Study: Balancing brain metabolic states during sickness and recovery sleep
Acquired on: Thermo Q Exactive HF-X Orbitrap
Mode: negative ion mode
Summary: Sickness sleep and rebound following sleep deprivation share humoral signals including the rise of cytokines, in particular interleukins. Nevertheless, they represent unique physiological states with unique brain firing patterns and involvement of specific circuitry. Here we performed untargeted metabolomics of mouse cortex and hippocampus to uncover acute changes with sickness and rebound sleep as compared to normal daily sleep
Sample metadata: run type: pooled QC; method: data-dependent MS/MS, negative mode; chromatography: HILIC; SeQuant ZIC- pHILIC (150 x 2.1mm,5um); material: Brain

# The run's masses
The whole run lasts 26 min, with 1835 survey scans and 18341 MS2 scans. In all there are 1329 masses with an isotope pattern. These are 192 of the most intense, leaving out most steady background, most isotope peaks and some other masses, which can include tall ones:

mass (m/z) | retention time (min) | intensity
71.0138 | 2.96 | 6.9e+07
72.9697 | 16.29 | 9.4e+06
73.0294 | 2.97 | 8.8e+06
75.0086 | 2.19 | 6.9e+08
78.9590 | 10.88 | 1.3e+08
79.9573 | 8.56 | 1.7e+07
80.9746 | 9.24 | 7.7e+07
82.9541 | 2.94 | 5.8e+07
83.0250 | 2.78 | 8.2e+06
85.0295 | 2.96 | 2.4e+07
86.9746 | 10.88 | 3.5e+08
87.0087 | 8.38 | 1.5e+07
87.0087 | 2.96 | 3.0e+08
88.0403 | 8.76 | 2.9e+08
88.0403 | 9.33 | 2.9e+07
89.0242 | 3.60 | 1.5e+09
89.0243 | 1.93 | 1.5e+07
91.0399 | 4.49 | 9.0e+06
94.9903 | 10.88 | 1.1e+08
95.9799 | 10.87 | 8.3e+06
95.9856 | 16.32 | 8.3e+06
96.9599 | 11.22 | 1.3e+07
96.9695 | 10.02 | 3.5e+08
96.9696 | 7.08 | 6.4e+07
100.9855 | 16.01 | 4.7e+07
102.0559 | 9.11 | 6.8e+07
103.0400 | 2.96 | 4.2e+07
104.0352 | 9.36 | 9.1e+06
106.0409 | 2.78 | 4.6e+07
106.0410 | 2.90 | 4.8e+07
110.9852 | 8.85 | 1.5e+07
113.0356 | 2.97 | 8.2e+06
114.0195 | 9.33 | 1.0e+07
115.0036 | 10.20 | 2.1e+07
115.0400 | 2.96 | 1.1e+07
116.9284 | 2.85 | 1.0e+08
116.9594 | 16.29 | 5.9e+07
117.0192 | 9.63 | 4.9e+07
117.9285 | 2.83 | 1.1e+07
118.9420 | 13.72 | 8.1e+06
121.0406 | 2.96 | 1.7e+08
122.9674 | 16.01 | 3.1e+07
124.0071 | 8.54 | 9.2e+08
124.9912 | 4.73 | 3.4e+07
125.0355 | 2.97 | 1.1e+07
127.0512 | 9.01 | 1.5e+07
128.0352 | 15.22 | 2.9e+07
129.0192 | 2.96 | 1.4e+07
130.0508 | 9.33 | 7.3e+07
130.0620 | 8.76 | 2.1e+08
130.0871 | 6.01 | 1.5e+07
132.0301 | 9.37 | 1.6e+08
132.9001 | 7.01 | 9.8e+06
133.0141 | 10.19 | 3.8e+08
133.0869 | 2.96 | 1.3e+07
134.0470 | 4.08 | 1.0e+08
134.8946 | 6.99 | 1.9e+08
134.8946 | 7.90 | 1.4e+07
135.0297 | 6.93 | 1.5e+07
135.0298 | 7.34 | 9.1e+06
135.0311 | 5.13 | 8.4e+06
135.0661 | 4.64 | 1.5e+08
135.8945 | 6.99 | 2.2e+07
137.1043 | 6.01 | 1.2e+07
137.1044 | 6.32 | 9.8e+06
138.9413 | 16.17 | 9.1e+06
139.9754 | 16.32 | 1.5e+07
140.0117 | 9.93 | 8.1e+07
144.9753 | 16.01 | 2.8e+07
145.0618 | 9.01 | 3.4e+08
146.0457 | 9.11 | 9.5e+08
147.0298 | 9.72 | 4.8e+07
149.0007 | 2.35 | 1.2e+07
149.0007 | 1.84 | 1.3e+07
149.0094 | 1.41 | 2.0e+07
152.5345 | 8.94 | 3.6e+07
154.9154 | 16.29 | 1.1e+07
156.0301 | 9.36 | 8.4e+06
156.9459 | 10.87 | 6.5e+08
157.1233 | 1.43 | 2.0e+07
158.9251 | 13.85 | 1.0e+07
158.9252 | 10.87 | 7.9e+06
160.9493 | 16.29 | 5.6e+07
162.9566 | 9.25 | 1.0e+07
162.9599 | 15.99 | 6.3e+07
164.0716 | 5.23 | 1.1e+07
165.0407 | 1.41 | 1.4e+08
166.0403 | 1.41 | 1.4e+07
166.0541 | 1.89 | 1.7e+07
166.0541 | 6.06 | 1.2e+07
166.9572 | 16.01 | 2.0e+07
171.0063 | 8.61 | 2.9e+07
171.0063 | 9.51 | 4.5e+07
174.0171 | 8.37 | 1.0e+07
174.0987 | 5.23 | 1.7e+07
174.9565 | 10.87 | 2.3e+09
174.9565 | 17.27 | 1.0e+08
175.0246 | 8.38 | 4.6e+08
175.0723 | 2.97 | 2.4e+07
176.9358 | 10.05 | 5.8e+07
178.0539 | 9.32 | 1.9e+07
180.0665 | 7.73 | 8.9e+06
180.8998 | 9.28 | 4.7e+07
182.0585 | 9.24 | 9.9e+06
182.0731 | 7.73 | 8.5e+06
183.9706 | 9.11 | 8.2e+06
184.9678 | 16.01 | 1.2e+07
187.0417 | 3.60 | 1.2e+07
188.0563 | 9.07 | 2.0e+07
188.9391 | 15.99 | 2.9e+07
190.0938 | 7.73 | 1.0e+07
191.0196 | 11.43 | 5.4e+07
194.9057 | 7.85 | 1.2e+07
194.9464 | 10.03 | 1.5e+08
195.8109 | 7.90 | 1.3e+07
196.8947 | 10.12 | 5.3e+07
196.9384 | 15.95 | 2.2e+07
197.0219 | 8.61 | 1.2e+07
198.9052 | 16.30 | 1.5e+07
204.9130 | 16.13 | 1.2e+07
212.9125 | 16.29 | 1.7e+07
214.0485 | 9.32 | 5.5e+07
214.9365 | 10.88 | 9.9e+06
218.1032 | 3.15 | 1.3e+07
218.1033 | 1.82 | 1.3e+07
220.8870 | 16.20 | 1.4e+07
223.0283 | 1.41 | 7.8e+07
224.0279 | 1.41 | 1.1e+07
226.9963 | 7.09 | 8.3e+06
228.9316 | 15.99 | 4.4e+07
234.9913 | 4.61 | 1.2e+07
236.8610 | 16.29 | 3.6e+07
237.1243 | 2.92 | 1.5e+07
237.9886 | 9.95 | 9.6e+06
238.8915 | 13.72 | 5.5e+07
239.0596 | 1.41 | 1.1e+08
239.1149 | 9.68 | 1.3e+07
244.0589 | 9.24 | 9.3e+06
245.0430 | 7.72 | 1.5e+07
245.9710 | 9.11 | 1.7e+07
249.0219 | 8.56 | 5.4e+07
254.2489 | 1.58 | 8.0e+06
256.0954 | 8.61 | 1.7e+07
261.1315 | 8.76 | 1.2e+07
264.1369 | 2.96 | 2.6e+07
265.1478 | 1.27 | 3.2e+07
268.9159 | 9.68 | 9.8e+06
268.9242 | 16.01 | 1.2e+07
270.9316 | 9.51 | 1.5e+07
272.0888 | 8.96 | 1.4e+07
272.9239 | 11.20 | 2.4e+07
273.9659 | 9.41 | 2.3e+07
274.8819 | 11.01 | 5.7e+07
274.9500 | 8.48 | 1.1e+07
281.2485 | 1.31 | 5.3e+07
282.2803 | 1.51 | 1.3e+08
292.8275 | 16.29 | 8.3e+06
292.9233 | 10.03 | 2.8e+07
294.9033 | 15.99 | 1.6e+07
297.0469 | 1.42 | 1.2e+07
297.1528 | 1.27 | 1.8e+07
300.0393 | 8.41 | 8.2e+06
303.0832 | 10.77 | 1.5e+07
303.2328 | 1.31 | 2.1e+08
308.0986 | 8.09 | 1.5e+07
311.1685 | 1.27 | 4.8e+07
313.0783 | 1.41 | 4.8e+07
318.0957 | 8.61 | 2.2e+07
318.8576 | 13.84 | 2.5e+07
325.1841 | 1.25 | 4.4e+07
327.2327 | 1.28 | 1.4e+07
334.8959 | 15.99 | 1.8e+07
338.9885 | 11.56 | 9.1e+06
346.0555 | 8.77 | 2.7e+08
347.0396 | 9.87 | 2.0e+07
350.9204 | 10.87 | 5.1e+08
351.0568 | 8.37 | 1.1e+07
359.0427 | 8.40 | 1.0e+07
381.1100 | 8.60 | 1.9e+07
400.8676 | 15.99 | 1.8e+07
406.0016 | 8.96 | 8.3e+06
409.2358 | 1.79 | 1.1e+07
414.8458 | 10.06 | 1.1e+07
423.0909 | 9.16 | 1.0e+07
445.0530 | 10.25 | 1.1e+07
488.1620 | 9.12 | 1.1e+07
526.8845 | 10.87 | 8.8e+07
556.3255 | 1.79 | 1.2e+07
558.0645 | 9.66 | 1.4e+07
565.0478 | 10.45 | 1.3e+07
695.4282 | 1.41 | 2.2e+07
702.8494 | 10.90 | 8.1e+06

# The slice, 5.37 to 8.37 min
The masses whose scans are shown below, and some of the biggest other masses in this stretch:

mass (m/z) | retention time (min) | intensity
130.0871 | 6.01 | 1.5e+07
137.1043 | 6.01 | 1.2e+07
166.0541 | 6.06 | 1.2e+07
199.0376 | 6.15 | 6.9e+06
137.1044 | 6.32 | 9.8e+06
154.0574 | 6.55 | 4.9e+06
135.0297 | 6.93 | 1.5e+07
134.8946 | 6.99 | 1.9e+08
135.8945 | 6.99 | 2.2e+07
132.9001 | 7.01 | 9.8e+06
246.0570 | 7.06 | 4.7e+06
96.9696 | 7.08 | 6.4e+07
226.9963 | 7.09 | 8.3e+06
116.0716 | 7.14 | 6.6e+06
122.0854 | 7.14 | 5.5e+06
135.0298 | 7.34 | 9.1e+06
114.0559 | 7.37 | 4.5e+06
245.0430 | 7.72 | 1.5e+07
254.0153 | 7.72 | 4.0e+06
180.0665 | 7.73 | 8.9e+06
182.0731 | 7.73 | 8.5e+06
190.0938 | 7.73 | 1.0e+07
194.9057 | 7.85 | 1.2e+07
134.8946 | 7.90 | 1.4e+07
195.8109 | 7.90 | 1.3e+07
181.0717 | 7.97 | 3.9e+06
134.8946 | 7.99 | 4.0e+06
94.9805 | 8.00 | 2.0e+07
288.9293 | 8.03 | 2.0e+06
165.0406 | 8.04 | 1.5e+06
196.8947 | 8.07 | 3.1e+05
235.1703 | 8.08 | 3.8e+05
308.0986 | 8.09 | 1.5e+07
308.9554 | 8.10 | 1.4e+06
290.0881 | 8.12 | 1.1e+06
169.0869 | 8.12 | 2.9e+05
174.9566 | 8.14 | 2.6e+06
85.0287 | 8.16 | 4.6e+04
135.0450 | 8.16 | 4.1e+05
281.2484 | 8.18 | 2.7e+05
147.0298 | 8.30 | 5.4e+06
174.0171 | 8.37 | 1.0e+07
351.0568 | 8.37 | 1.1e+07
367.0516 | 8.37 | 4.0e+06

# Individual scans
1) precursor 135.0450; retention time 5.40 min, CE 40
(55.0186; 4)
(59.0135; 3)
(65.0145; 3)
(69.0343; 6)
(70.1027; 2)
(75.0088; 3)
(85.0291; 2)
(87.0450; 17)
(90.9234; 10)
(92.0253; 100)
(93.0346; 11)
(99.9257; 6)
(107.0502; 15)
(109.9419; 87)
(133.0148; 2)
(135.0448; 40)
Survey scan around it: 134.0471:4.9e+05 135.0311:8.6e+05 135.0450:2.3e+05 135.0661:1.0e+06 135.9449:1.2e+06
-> Ion C8H7O2-, likely [M-H]- of C8H8O2; structure open. The spectrum may be mixed.

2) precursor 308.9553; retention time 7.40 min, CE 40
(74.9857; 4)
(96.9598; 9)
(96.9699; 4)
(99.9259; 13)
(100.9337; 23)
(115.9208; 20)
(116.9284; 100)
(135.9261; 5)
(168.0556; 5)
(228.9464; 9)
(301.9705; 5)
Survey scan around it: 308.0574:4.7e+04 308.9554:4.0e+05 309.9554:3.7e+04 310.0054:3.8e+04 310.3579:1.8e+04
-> Reads as inorganic or metal-containing ion. Estimated probability 0.80.

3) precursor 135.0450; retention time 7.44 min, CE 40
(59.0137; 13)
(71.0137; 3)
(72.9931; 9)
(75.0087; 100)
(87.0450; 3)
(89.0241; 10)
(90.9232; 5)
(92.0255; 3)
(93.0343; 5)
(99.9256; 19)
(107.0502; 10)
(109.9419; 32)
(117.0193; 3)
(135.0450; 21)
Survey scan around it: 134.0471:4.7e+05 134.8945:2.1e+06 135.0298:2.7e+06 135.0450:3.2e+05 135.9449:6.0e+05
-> Ion C8H7O2-, likely [M-H]- of C8H8O2; structure open. The spectrum may be mixed.

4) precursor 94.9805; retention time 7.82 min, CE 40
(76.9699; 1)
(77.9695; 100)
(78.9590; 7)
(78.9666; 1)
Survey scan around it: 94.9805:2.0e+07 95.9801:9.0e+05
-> Ion formula probably CH3O3S-. This spectrum alone may not be enough to confirm it. Much of the strong signal is not assigned to this ion.

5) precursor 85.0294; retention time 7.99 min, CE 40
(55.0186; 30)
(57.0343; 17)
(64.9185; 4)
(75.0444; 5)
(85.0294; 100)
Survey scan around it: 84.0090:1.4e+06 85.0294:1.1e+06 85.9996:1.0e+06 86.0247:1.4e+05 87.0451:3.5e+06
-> Ion C4H5O2-, likely [M-H]- of C4H6O2; structure open. Estimated probability 0.96.
Chance of each structure for C4H6O2 [M-H]-:
- Methacrylic acid, C=C(C)C(=O)O 11%
- cyclobut-2-ene-1,2-diol, OC1=CCC1O 3%
- something else 86%
Peaks:
- 85.0294: C4H5O2- (precursor)
- 57.0343: C3H5O- loss of CO
- 55.0186: C3H3O- loss of CH2O

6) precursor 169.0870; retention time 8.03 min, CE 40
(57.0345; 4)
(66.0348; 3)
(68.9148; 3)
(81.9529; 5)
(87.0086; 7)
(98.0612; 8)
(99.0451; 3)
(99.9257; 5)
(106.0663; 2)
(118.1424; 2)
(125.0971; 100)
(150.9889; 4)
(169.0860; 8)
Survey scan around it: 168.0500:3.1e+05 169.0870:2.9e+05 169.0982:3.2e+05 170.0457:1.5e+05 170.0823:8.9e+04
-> Ion C9H13O3-, likely [M-H]- of C9H14O3; structure open. Estimated probability 0.94.
Chance of each structure for C9H14O3 [M-H]-:
- CC(=O)C1CC(C(=O)O)C1(C)C 7%
- 2,2-dimethyl-4-oxocyclohexane-1-carboxylic acid, CC1(C)CC(=O)CCC1C(=O)O 7%
- 3,3-dimethyl-4-oxocyclohexane-1-carboxylic acid, CC1(C)CC(C(=O)O)CCC1=O 5%
- 2,2-dimethyl-5-oxocyclohexane-1-carboxylic acid, CC1(C)CCC(=O)CC1C(=O)O 4%
- 1-methyl-2-oxabicyclo[2.2.2]octane-3-carboxylic acid, CC12CCC(CC1)C(C(=O)O)O2 3%
- something else 74%
Peaks:
- 169.0860: C9H13O3- (precursor)
- 125.0971: C8H13O- loss of CO2
- 87.0086: C3H3O3- loss of C6H10
- 57.0345: C3H5O-

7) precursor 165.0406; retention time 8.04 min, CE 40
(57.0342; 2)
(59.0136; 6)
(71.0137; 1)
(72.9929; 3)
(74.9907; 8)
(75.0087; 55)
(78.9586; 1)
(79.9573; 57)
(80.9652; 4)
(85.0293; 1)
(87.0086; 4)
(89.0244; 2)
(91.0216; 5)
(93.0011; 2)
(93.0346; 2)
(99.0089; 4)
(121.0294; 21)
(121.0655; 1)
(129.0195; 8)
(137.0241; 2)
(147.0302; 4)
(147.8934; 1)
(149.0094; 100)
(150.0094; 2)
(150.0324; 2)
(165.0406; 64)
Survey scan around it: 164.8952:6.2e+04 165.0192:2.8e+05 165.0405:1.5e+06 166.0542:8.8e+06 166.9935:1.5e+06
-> Ion formula C5H9O6-; adduct and structure open. Estimated probability 1.00. Likely class: Organooxygen compounds.
Peaks:
- 165.0406: C5H9O6- (precursor)
- 149.0094: C4H5O6- loss of CH4
- 147.0302: C5H7O5- loss of H2O
- 129.0195: C5H5O4- loss of 2 H2O
- 99.0089: C4H3O3-
- 75.0087: C2H3O3- loss of C3H6O3
- 59.0136: C2H3O2-

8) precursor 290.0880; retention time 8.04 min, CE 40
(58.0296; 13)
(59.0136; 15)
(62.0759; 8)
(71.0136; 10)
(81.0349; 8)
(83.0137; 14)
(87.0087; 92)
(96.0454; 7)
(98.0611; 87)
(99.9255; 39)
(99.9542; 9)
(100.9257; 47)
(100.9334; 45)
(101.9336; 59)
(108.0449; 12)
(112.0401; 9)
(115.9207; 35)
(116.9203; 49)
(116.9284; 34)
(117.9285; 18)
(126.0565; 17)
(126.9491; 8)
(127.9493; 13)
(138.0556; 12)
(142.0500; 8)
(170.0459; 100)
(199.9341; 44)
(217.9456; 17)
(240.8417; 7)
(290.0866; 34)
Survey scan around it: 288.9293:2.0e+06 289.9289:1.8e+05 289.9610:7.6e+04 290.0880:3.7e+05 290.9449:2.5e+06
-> Ion C11H16NO8-, likely [M-H]- of C11H17NO8; structure open.

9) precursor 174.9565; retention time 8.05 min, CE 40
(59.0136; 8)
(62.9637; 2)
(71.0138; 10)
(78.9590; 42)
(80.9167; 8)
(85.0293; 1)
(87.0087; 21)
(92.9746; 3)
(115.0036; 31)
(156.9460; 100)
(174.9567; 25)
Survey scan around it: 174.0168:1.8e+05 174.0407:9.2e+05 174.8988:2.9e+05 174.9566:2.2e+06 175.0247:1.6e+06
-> Likely Medronic acid, O=P(O)(O)CP(=O)(O)O (CH6O6P2, [M-H]-). Estimated probability 0.70. Likely class: Organic phosphonic acids and derivatives.
Chance of each structure for CH6O6P2 [M-H]-:
- Medronic acid, O=P(O)(O)CP(=O)(O)O 70%
- [hydroxy(hydroxymethyl)phosphoryl]phosphonic acid, O=P(O)(O)P(=O)(O)CO 4%
- something else 26%
Peaks:
- 174.9567: CH5O6P2- (precursor)
- 156.9460: CH3O5P2- loss of H2O
- 78.9590: O3P- metaphosphate

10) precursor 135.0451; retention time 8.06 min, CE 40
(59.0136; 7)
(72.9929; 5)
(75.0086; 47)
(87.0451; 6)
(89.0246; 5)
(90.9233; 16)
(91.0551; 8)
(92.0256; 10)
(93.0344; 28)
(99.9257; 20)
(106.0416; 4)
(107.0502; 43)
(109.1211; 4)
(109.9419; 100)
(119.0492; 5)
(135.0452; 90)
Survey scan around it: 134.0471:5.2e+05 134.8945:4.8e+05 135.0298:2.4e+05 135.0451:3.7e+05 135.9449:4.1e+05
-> Ion C8H7O2-, likely [M-H]- of C8H8O2; structure open. The spectrum may be mixed.

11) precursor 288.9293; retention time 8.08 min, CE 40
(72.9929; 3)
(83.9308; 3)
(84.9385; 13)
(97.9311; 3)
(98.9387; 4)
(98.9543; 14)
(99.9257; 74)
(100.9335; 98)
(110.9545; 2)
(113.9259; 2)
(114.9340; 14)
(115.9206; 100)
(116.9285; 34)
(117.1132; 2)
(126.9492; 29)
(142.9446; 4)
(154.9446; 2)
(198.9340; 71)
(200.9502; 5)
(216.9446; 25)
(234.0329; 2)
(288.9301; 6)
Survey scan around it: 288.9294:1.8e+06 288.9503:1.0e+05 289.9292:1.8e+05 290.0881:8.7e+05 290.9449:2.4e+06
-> Reads as inorganic or metal-containing ion. Estimated probability 0.80.

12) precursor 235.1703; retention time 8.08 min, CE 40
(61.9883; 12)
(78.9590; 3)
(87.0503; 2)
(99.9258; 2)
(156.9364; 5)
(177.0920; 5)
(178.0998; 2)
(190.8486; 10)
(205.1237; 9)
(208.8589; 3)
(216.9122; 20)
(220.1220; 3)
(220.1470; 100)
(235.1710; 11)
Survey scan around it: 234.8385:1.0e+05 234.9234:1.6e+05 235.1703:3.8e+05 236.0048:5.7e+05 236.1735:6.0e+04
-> Candidate ion formulas, none certain: C15H23O2- 0.82. Under C15H23O2-: peaks explained: 205.1237 C13H17O2-, 177.0920 C11H13O2-.

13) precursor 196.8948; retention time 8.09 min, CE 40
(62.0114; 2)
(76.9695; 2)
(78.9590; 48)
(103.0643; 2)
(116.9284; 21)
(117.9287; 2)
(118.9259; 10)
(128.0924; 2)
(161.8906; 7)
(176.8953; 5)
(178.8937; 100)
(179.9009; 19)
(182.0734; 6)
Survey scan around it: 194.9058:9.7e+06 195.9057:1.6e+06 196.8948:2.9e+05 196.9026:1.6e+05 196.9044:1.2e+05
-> Reads as inorganic or metal-containing ion. Estimated probability 0.80. The spectrum may be mixed.

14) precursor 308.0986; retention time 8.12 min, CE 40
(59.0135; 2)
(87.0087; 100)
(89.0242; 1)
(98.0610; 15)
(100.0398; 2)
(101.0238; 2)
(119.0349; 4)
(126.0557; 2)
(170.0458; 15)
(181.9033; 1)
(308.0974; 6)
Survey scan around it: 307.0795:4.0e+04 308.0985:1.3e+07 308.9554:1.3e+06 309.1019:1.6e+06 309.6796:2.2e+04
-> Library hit: N-acetylneuraminate; C11H19NO9; [M-H]-; CC(=O)NC1C(O)CC(O)(C(=O)O)OC1C(O)C(O)CO. Alternative with the same formula: Aceneuramic acid (CC(=O)NC(C(O)CC(=O)C(=O)O)C(O)C(O)C(O)CO). Class: Organic oxygen compounds > Organooxygen compounds.
Peaks:
- 308.0974: C11H18NO9- (precursor)
- 170.0458: C7H8NO4-
- 126.0557: C6H8NO2-
- 119.0349: C4H7O4-
- 101.0238: C4H5O3-
- 100.0398: C4H6NO2-
- 98.0610: C5H8NO-
- 89.0242: C3H5O3-
- 87.0087: C3H3O3-
- 59.0135: C2H3O2-

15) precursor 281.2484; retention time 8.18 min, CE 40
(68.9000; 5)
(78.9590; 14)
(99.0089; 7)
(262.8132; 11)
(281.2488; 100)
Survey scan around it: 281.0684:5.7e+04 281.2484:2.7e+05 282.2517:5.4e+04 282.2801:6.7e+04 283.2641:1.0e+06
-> Ion formula C18H33O2-; adduct and structure open.

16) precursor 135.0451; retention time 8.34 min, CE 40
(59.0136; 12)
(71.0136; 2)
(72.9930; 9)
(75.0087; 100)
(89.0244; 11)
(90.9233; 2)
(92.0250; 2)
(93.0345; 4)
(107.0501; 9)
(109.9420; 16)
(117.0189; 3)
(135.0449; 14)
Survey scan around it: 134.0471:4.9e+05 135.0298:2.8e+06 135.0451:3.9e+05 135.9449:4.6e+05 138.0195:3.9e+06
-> Ion C8H7O2-, likely [M-H]- of C8H8O2; structure open. Much of the strong signal is not assigned to this ion. The spectrum may be mixed.

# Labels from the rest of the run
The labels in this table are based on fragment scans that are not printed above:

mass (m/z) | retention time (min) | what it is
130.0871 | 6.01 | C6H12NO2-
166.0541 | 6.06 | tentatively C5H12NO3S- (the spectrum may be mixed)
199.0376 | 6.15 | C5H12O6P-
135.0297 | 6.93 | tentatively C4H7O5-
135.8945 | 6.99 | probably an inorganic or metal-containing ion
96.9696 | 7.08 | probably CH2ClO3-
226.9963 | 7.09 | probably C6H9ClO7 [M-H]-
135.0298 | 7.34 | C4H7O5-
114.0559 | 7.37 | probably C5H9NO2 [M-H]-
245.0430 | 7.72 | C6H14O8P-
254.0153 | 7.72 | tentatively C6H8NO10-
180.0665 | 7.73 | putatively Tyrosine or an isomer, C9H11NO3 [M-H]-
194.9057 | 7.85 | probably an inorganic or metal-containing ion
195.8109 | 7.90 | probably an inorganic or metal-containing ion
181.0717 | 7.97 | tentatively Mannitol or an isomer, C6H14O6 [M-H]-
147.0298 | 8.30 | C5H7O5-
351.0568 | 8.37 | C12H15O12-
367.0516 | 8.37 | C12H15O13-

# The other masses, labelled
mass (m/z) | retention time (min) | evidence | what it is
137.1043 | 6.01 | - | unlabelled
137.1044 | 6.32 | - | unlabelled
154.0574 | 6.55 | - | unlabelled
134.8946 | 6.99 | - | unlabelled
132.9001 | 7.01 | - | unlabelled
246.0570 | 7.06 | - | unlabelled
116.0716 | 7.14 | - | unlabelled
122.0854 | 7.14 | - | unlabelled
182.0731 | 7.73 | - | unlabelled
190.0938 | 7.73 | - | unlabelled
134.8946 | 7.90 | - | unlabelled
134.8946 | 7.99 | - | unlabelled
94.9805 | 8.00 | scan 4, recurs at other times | tentatively CH3O3S- (the spectrum may be mixed) (perhaps background, or a peak's tail)
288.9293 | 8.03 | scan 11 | probably an inorganic or metal-containing ion
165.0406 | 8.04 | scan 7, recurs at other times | C5H9O6- (perhaps background, or a peak's tail)
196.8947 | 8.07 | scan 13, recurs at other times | probably an inorganic or metal-containing ion (perhaps background, or a peak's tail)
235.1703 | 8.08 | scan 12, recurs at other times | unlabelled (perhaps background, or a peak's tail)
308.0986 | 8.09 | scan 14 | putatively N-acetylneuraminate or an isomer, C11H19NO9 [M-H]-
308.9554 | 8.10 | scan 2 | probably an inorganic or metal-containing ion
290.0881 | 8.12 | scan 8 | probably C11H17NO8 [M-H]-
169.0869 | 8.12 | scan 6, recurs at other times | probably C9H14O3 [M-H]- (perhaps background, or a peak's tail)
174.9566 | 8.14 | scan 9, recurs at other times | likely Medronic acid, CH6O6P2 [M-H]- (perhaps background, or a peak's tail)
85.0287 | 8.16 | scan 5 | probably C4H6O2 [M-H]-
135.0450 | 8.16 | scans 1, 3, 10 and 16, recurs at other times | probably C8H8O2 [M-H]- (the spectrum may be mixed) (perhaps background, or a peak's tail)
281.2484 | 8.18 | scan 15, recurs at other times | probably C18H33O2- (perhaps background, or a peak's tail)
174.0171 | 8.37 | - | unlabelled